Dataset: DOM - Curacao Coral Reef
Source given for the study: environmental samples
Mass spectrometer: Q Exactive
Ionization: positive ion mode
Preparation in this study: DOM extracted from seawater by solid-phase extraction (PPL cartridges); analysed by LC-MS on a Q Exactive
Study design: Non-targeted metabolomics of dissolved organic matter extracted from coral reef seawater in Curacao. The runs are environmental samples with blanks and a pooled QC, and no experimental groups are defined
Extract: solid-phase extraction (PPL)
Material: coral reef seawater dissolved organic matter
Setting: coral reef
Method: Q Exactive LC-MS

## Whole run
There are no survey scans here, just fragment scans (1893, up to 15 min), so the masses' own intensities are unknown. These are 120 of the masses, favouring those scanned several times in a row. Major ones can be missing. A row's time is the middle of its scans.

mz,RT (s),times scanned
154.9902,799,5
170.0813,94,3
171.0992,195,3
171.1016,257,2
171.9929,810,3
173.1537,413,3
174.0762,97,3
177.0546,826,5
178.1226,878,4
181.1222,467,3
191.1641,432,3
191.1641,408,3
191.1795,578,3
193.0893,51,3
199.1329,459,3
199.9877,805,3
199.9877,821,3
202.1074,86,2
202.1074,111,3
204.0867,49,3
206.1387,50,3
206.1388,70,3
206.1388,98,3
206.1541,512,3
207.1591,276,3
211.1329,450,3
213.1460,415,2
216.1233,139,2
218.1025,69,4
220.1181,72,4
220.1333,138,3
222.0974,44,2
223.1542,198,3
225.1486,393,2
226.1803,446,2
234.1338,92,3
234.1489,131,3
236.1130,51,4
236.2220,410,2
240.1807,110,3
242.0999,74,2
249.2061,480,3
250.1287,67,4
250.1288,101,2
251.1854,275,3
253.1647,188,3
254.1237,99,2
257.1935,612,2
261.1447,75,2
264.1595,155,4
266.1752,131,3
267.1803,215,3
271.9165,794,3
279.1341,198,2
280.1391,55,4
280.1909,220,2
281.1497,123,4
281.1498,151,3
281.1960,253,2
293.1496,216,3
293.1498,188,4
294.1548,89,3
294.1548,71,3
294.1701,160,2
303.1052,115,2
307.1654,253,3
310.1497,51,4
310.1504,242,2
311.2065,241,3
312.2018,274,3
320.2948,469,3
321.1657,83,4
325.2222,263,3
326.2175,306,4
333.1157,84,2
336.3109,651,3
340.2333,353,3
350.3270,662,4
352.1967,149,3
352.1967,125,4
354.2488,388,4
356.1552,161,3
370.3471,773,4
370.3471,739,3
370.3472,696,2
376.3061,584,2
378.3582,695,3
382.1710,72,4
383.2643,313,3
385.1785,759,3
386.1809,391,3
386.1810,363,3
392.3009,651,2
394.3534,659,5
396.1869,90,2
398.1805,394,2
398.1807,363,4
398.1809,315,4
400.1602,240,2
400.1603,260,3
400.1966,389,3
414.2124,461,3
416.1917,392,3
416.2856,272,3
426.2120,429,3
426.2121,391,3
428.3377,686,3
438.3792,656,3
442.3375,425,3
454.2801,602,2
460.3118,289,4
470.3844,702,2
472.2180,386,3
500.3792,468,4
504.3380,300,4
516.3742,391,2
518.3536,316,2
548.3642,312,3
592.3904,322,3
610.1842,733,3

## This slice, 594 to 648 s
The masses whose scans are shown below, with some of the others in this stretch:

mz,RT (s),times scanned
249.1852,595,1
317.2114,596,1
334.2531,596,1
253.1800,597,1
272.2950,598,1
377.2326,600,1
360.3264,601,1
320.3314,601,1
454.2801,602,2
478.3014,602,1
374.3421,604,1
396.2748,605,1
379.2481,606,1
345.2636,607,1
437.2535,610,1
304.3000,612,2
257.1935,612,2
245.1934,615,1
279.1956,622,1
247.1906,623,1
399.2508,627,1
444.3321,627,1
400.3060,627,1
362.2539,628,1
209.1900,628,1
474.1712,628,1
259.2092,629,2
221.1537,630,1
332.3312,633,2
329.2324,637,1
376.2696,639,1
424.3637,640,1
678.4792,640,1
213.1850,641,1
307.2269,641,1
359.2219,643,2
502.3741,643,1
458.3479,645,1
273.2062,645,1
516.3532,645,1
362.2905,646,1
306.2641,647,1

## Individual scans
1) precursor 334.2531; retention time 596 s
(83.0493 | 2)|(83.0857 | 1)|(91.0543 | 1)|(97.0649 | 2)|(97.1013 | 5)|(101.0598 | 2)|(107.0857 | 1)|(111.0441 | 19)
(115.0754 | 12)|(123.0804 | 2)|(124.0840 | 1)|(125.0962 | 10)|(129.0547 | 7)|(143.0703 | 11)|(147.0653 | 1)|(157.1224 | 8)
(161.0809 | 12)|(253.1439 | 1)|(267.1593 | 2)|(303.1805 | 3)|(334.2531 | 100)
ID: Low-mass fragments fit 157.1224 C9H17O2+, 129.0547 C6H9O3+, 125.0962 C8H13O+, 123.0804 C8H11O+, 115.0754 C6H11O2+, 111.0441 C6H7O2+, 101.0598 C5H9O2+, 97.1013 C7H13+, 97.0649 C6H9O+, 91.0543 C7H7+, 83.0857 C6H11+, 83.0493 C5H7O+. No formula scored well. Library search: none.

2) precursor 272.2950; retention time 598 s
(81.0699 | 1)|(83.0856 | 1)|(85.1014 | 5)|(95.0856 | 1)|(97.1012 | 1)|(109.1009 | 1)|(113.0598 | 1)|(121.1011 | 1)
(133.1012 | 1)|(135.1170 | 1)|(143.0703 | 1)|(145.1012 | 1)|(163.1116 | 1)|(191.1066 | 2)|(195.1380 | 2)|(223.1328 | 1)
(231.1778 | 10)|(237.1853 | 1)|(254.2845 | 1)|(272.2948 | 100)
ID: Ion formula probably C17H38NO+.

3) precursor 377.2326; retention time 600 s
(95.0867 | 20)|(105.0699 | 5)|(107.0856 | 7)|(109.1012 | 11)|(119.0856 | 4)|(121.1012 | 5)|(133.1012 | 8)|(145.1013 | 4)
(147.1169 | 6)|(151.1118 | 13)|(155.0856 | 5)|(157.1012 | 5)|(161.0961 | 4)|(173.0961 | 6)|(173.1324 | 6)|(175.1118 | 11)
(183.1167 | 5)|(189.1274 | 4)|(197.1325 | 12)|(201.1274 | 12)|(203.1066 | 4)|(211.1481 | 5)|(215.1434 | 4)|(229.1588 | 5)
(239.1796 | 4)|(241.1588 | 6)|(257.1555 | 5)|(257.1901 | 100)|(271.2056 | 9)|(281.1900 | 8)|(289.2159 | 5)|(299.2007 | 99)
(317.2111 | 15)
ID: Likely formula C22H32O5 ([M+H]+, ion C22H33O5+).
Assigned peaks:
- 105.0699 C8H9+
- 107.0856 C8H11+
- 109.1012 C8H13+
- 119.0856 C9H11+
- 121.1012 C9H13+
- 133.1012 C10H13+
- 145.1013 C11H13+
- 147.1169 C11H15+
- 151.1118 C10H15O+
- 155.0856 C12H11+
- 157.1012 C12H13+
- 161.0961 C11H13O+
- 173.0961 C12H13O+
- 173.1324 C13H17+
- 175.1118 C12H15O+
- 183.1167 C14H15+
- 189.1274 C13H17O+
- 197.1325 C15H17+
- 201.1274 C14H17O+
- 203.1066 C13H15O2+
- 211.1481 C16H19+
- 215.1434 C15H19O+
- 229.1588 C16H21O+
- 239.1796 C18H23+
- 241.1588 C17H21O+
- 257.1901 C18H25O+
- 271.2056 C19H27O+
- 281.1900 C20H25O+
- 289.2159 C19H29O2+ (loss of C3H4O3)
- 299.2007 C20H27O2+ (loss of C2H6O3)
- 317.2111 C20H29O3+ (loss of C2H4O2)

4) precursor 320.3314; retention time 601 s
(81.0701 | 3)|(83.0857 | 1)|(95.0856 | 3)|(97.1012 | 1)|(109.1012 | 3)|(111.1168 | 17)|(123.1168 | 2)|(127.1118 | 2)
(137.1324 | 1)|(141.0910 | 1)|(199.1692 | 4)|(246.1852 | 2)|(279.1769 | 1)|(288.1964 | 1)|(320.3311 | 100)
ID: Tentative formulas, best first: C22H42N+ 0.68. Assuming C22H42N+: assigned product ions: 137.1324 C10H17+, 123.1168 C9H15+, 111.1168 C8H15+, 109.1012 C8H13+, 97.1012 C7H13+, 95.0856 C7H11+, 83.0857 C6H11+, 81.0701 C6H9+. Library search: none.

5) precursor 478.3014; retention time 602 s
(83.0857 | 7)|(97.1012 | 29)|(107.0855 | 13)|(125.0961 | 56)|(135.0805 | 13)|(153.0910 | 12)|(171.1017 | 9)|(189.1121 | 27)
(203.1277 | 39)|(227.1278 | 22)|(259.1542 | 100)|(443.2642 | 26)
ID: Ion formula probably C23H44NO9+.
Assigned peaks:
- 83.0857 C6H11+
- 97.1012 C7H13+
- 107.0855 C8H11+
- 125.0961 C8H13O+
- 135.0805 C9H11O+
- 153.0910 C9H13O2+
- 171.1017 C9H15O3+
- 189.1121 C9H17O4+
- 203.1277 C10H19O4+
- 227.1278 C12H19O4+
- 259.1542 C13H23O5+
- 443.2642 C23H39O8+ (loss of H2O + NH3)

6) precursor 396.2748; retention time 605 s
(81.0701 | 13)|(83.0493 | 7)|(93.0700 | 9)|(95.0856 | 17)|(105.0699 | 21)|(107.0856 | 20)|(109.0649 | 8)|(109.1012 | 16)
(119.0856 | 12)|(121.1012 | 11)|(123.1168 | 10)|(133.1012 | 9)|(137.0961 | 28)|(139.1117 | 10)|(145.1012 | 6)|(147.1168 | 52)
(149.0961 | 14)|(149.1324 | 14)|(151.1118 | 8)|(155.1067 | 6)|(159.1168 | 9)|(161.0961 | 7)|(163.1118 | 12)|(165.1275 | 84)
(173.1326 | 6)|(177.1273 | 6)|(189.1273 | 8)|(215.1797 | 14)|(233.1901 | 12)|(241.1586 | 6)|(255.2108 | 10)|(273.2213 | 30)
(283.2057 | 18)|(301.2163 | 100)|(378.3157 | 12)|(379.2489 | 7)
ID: Composition C22H38NO5+; not identified further.
Assigned peaks:
- 81.0701 C6H9+
- 83.0493 C5H7O+
- 93.0700 C7H9+
- 95.0856 C7H11+
- 105.0699 C8H9+
- 107.0856 C8H11+
- 109.0649 C7H9O+
- 109.1012 C8H13+
- 119.0856 C9H11+
- 121.1012 C9H13+
- 123.1168 C9H15+
- 133.1012 C10H13+
- 137.0961 C9H13O+
- 139.1117 C9H15O+
- 145.1012 C11H13+
- 147.1168 C11H15+
- 149.0961 C10H13O+
- 149.1324 C11H17+
- 151.1118 C10H15O+
- 155.1067 C9H15O2+
- 159.1168 C12H15+
- 161.0961 C11H13O+
- 163.1118 C11H15O+
- 165.1275 C11H17O+
- 173.1326 C13H17+
- 177.1273 C12H17O+
- 189.1273 C13H17O+
- 215.1797 C16H23+
- 233.1901 C16H25O+
- 255.2108 C19H27+
- 273.2213 C19H29O+
- 283.2057 C20H27O+
- 301.2163 C20H29O2+
- 379.2489 C22H35O5+ (loss of NH3)

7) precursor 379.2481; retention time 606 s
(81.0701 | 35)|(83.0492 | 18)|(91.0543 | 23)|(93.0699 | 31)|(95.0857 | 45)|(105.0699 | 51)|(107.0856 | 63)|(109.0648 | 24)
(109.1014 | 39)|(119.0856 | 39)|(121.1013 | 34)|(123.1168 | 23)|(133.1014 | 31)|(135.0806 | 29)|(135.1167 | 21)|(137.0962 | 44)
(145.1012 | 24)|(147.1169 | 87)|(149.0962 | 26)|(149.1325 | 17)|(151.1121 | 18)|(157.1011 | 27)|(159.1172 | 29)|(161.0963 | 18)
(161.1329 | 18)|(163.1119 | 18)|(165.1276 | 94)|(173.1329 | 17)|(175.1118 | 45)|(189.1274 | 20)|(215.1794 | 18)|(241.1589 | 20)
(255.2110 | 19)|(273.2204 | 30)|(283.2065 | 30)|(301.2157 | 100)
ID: Likely formula C22H34O5 ([M+H]+, ion C22H35O5+).
Assigned peaks:
- 81.0701 C6H9+
- 83.0492 C5H7O+
- 91.0543 C7H7+
- 93.0699 C7H9+
- 95.0857 C7H11+
- 105.0699 C8H9+
- 107.0856 C8H11+
- 109.0648 C7H9O+
- 109.1014 C8H13+
- 119.0856 C9H11+
- 121.1013 C9H13+
- 123.1168 C9H15+
- 133.1014 C10H13+
- 135.0806 C9H11O+
- 135.1167 C10H15+
- 137.0962 C9H13O+
- 145.1012 C11H13+
- 147.1169 C11H15+
- 149.0962 C10H13O+
- 149.1325 C11H17+
- 151.1121 C10H15O+
- 157.1011 C12H13+
- 159.1172 C12H15+
- 161.0963 C11H13O+
- 161.1329 C12H17+
- 163.1119 C11H15O+
- 165.1276 C11H17O+
- 173.1329 C13H17+
- 175.1118 C12H15O+
- 189.1274 C13H17O+
- 215.1794 C16H23+
- 255.2110 C19H27+
- 273.2204 C19H29O+
- 283.2065 C20H27O+
- 301.2157 C20H29O2+ (loss of C2H6O3)

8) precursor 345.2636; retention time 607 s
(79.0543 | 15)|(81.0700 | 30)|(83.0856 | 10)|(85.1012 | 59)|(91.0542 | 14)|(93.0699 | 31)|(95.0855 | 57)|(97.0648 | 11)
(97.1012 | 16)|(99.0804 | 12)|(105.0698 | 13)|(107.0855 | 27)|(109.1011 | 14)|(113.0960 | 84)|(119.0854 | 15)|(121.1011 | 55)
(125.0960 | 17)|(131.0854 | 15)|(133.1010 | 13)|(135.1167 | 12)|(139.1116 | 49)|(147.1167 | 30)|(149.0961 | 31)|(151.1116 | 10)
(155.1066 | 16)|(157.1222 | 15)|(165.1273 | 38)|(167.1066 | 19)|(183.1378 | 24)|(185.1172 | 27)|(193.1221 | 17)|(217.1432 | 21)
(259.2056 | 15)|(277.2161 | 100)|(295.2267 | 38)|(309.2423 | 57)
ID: A weak lead: FA 18:1;O3 methyl ester, C19H36O5, [M+H]+.
Assigned peaks:
- 79.0543 C6H7+
- 81.0700 C6H9+
- 83.0856 C6H11+
- 85.1012 C6H13+
- 91.0542 C7H7+
- 93.0699 C7H9+
- 95.0855 C7H11+
- 97.0648 C6H9O+
- 97.1012 C7H13+
- 99.0804 C6H11O+
- 105.0698 C8H9+
- 107.0855 C8H11+
- 109.1011 C8H13+
- 113.0960 C7H13O+
- 119.0854 C9H11+
- 121.1011 C9H13+
- 125.0960 C8H13O+
- 131.0854 C10H11+
- 133.1010 C10H13+
- 135.1167 C10H15+
- 139.1116 C9H15O+
- 147.1167 C11H15+
- 149.0961 C10H13O+
- 151.1116 C10H15O+
- 155.1066 C9H15O2+
- 157.1222 C9H17O2+
- 165.1273 C11H17O+
- 167.1066 C10H15O2+
- 183.1378 C11H19O2+
- 185.1172 C10H17O3+
- 217.1432 C11H21O4+
- 259.2056 C18H27O+
- 277.2161 C18H29O2+
- 295.2267 C18H31O3+
- 309.2423 C19H33O3+ (loss of 2 H2O)

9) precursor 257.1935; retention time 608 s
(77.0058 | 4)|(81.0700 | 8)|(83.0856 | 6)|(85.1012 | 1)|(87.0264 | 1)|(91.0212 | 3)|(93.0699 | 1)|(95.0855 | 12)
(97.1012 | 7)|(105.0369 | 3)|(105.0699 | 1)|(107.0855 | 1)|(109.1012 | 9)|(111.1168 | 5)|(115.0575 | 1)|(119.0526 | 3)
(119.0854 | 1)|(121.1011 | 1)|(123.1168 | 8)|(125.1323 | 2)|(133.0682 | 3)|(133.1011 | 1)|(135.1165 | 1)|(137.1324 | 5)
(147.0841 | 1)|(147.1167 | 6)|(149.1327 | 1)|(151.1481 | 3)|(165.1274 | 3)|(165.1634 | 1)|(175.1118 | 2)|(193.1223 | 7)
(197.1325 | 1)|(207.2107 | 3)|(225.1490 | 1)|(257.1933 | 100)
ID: Likely formula C15H28OS ([M+H]+, ion C15H29OS+).
Assigned peaks:
- 77.0058 C2H5OS+
- 81.0700 C6H9+
- 83.0856 C6H11+
- 85.1012 C6H13+
- 87.0264 C4H7S+
- 91.0212 C3H7OS+
- 93.0699 C7H9+
- 95.0855 C7H11+
- 97.1012 C7H13+
- 105.0369 C4H9OS+
- 105.0699 C8H9+
- 107.0855 C8H11+
- 109.1012 C8H13+
- 111.1168 C8H15+
- 115.0575 C6H11S+
- 119.0526 C5H11OS+
- 119.0854 C9H11+
- 121.1011 C9H13+
- 123.1168 C9H15+
- 125.1323 C9H17+
- 133.0682 C6H13OS+
- 133.1011 C10H13+
- 135.1165 C10H15+
- 137.1324 C10H17+
- 147.0841 C7H15OS+
- 149.1327 C11H17+
- 151.1481 C11H19+
- 165.1274 C11H17O+
- 165.1634 C12H21+ (loss of C3H8OS)
- 207.2107 C15H27+ (loss of H2OS)
- 257.1933 C15H29OS+ (precursor)

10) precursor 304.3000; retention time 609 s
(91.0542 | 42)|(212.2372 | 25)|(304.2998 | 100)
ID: [M]+ of C21H38N: Benzododecinium, CCCCCCCCCCCC[N+](C)(C)Cc1ccccc1, or an isomer much like it. Likely class: Benzene and substituted derivatives.
Assigned peaks:
- 91.0542 C7H7+
- 212.2372 C14H30N+ (loss of C7H8)
- 304.2998 C21H38N+ (precursor)

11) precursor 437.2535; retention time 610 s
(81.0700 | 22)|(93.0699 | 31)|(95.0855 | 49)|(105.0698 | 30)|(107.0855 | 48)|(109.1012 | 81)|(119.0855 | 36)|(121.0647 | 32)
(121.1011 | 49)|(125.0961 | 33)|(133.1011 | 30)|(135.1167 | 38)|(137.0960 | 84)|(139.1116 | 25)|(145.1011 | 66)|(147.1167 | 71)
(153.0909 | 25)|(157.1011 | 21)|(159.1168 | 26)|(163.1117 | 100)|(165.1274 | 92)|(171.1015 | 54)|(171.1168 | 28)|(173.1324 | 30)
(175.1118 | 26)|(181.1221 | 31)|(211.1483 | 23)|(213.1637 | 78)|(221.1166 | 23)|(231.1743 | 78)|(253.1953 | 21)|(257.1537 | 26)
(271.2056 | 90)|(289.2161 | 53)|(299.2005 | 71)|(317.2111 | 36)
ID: Likely formula C24H36O7 ([M+H]+, ion C24H37O7+).
Assigned peaks:
- 81.0700 C6H9+
- 93.0699 C7H9+
- 95.0855 C7H11+
- 105.0698 C8H9+
- 107.0855 C8H11+
- 109.1012 C8H13+
- 119.0855 C9H11+
- 121.0647 C8H9O+
- 121.1011 C9H13+
- 125.0961 C8H13O+
- 133.1011 C10H13+
- 135.1167 C10H15+
- 137.0960 C9H13O+
- 139.1116 C9H15O+
- 145.1011 C11H13+
- 147.1167 C11H15+
- 153.0909 C9H13O2+
- 157.1011 C12H13+
- 159.1168 C12H15+
- 163.1117 C11H15O+
- 165.1274 C11H17O+
- 171.1015 C9H15O3+
- 171.1168 C13H15+
- 173.1324 C13H17+
- 175.1118 C12H15O+
- 181.1221 C11H17O2+
- 211.1483 C16H19+
- 213.1637 C16H21+
- 221.1166 C13H17O3+
- 231.1743 C16H23O+
- 253.1953 C19H25+
- 257.1537 C17H21O2+
- 271.2056 C19H27O+
- 289.2161 C19H29O2+
- 299.2005 C20H27O2+
- 317.2111 C20H29O3+

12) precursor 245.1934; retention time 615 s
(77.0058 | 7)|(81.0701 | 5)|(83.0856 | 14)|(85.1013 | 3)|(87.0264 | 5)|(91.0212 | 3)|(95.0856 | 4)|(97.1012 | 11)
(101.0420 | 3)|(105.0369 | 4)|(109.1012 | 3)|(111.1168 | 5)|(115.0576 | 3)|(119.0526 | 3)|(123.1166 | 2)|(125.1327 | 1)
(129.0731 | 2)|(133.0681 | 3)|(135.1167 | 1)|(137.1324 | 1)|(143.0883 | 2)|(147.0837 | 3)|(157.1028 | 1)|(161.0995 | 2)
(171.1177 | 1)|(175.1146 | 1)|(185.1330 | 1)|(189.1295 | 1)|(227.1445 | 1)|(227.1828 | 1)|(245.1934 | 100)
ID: Likely formula C14H28OS ([M+H]+, ion C14H29OS+).
Assigned peaks:
- 77.0058 C2H5OS+
- 81.0701 C6H9+
- 83.0856 C6H11+
- 85.1013 C6H13+
- 87.0264 C4H7S+
- 91.0212 C3H7OS+
- 95.0856 C7H11+
- 97.1012 C7H13+
- 101.0420 C5H9S+
- 105.0369 C4H9OS+
- 109.1012 C8H13+
- 111.1168 C8H15+
- 115.0576 C6H11S+
- 119.0526 C5H11OS+
- 123.1166 C9H15+
- 125.1327 C9H17+
- 129.0731 C7H13S+
- 133.0681 C6H13OS+
- 137.1324 C10H17+
- 143.0883 C8H15S+
- 147.0837 C7H15OS+ (loss of C7H14)
- 161.0995 C8H17OS+ (loss of C6H12)
- 175.1146 C9H19OS+ (loss of C5H10)
- 227.1828 C14H27S+ (loss of H2O)
- 245.1934 C14H29OS+ (precursor)

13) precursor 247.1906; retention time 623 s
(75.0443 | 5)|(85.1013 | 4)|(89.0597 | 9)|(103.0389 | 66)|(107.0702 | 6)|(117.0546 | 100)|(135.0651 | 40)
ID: Likely formula C13H26O4 ([M+H]+, ion C13H27O4+).
Assigned peaks:
- 75.0443 C3H7O2+
- 85.1013 C6H13+
- 89.0597 C4H9O2+
- 103.0389 C4H7O3+
- 107.0702 C4H11O3+
- 117.0546 C5H9O3+
- 135.0651 C5H11O4+

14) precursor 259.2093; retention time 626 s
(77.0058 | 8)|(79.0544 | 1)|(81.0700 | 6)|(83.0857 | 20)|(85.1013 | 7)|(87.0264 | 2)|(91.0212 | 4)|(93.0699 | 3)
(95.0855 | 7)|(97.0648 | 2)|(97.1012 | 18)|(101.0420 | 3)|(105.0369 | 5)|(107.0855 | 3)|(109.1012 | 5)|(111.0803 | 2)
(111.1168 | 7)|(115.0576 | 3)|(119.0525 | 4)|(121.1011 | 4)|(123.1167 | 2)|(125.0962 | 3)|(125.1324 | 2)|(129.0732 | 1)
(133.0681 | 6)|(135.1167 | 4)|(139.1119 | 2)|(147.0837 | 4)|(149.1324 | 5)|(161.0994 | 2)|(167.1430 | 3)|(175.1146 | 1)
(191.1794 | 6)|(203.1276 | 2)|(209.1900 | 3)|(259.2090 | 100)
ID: Likely formula C15H30OS ([M+H]+, ion C15H31OS+).
Assigned peaks:
- 77.0058 C2H5OS+
- 79.0544 C6H7+
- 81.0700 C6H9+
- 83.0857 C6H11+
- 85.1013 C6H13+
- 87.0264 C4H7S+
- 91.0212 C3H7OS+
- 93.0699 C7H9+
- 95.0855 C7H11+
- 97.0648 C6H9O+
- 97.1012 C7H13+
- 101.0420 C5H9S+
- 105.0369 C4H9OS+
- 107.0855 C8H11+
- 109.1012 C8H13+
- 111.0803 C7H11O+
- 111.1168 C8H15+
- 115.0576 C6H11S+
- 119.0525 C5H11OS+
- 121.1011 C9H13+
- 123.1167 C9H15+
- 125.0962 C8H13O+
- 125.1324 C9H17+
- 129.0732 C7H13S+
- 133.0681 C6H13OS+
- 135.1167 C10H15+
- 139.1119 C9H15O+
- 147.0837 C7H15OS+
- 161.0994 C8H17OS+ (loss of C7H14)
- 167.1430 C11H19O+
- 175.1146 C9H19OS+ (loss of C6H12)
- 191.1794 C14H23+
- 209.1900 C14H25O+
- 259.2090 C15H31OS+ (precursor)

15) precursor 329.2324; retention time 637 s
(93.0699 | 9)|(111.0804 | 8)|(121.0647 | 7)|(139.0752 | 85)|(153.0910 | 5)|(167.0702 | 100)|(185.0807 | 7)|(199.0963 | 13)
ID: Likely formula C18H32O5 ([M+H]+, ion C18H33O5+).
Assigned peaks:
- 93.0699 C7H9+
- 111.0804 C7H11O+
- 121.0647 C8H9O+
- 139.0752 C8H11O2+
- 153.0910 C9H13O2+
- 167.0702 C9H11O3+
- 185.0807 C9H13O4+
- 199.0963 C10H15O4+

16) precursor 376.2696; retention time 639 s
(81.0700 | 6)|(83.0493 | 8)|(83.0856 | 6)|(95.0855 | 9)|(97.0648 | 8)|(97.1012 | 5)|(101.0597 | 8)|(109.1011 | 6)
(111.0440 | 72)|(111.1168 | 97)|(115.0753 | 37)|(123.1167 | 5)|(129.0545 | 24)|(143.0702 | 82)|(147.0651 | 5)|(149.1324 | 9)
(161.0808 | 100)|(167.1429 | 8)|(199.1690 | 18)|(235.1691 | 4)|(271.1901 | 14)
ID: Likely formula C19H34O6 ([M+NH4]+, ion C19H38NO6+).
Assigned peaks:
- 81.0700 C6H9+
- 83.0493 C5H7O+
- 83.0856 C6H11+
- 95.0855 C7H11+
- 97.0648 C6H9O+
- 97.1012 C7H13+
- 101.0597 C5H9O2+
- 109.1011 C8H13+
- 111.0440 C6H7O2+
- 111.1168 C8H15+
- 115.0753 C6H11O2+
- 123.1167 C9H15+
- 129.0545 C6H9O3+
- 143.0702 C7H11O3+
- 147.0651 C6H11O4+
- 149.1324 C11H17+
- 161.0808 C7H13O4+
- 167.1429 C11H19O+
- 199.1690 C12H23O2+
- 271.1901 C15H27O4+

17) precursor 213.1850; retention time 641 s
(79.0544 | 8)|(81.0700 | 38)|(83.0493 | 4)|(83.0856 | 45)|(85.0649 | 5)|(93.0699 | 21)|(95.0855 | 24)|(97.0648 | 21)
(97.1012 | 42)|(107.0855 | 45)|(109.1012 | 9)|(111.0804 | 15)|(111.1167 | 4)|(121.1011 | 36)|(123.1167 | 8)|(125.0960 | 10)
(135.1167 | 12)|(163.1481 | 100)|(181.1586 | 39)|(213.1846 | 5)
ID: Composition C13H25O2+; not identified further.
Assigned peaks:
- 79.0544 C6H7+
- 81.0700 C6H9+
- 83.0493 C5H7O+
- 83.0856 C6H11+
- 85.0649 C5H9O+
- 93.0699 C7H9+
- 95.0855 C7H11+
- 97.0648 C6H9O+
- 97.1012 C7H13+
- 107.0855 C8H11+
- 109.1012 C8H13+
- 111.0804 C7H11O+
- 111.1167 C8H15+
- 123.1167 C9H15+ (loss of C4H10O2)
- 125.0960 C8H13O+ (loss of C5H12O)
- 135.1167 C10H15+
- 163.1481 C12H19+
- 181.1586 C12H21O+ (loss of CH4O)
- 213.1846 C13H25O2+ (precursor)
Structure candidates for C13H26O3 [M+H-H2O]+, most likely first:
- methyl 5-hydroxydodecanoate, CCCCCCCC(O)CCCC(=O)OC 7%
- methyl 10-hydroxydodecanoate, CCC(O)CCCCCCCCC(=O)OC 5%
- methyl 4-hydroxydodecanoate, CCCCCCCCC(O)CCC(=O)OC 3%
- not listed 85%

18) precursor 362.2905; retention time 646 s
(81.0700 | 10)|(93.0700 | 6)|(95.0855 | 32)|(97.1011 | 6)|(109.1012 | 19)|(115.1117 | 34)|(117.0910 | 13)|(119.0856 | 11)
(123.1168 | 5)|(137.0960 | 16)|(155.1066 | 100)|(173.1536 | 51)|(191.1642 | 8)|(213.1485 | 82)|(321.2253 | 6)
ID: Likely formula C19H36O5 ([M+NH4]+, ion C19H40NO5+).
Assigned peaks:
- 81.0700 C6H9+
- 93.0700 C7H9+
- 95.0855 C7H11+
- 97.1011 C7H13+
- 109.1012 C8H13+
- 115.1117 C7H15O+
- 117.0910 C6H13O2+
- 119.0856 C9H11+
- 123.1168 C9H15+
- 137.0960 C9H13O+
- 155.1066 C9H15O2+
- 173.1536 C10H21O2+
- 191.1642 C10H23O3+

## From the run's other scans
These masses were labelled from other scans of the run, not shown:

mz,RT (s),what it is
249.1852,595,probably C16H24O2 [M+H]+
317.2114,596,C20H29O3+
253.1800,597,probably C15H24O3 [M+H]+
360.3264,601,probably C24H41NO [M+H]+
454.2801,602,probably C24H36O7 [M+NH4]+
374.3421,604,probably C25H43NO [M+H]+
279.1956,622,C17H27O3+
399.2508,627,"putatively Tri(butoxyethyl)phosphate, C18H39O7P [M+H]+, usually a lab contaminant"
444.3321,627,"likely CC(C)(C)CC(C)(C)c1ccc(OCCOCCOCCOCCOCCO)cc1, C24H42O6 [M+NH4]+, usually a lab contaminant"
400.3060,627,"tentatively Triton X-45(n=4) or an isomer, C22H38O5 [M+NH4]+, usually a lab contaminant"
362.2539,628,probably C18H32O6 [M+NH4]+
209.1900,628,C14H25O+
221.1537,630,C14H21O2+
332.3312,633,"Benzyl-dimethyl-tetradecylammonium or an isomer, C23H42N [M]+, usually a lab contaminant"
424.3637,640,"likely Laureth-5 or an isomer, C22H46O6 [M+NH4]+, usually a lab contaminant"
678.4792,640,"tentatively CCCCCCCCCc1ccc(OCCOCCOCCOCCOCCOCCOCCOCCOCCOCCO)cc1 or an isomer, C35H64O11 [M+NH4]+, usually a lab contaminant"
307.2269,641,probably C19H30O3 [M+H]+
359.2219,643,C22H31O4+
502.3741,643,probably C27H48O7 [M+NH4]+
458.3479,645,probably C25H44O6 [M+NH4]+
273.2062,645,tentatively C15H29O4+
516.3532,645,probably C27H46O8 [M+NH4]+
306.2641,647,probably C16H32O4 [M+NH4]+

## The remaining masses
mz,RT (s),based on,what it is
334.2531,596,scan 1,no label
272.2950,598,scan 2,tentatively C17H38NO+
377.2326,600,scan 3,probably C22H32O5 [M+H]+
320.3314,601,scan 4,no label
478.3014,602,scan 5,tentatively C23H44NO9+
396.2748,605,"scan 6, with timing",probably [M+NH4]+ of the molecule that gives 379.2481 (C22H34O5)
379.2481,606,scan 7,probably C22H34O5 [M+H]+
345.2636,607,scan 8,"tentatively FA 18:1;O3 methyl ester, C19H36O5 [M+H]+"
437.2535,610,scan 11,probably C24H36O7 [M+H]+
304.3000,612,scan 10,"Benzododecinium or an isomer, C21H38N [M]+, usually a lab contaminant"
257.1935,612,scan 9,probably C15H28OS [M+H]+
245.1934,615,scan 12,probably C14H28OS [M+H]+
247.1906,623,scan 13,probably C13H26O4 [M+H]+
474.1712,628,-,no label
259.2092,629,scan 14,probably C15H30OS [M+H]+
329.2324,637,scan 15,probably C18H32O5 [M+H]+
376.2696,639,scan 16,probably C19H34O6 [M+NH4]+
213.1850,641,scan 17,C13H25O2+
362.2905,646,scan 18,probably C19H36O5 [M+NH4]+

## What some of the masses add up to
- At 606 s, 2 masses probably come from one molecule, C22H34O5: 379.2481 [M+H]+ and 396.2748 [M+NH4]+.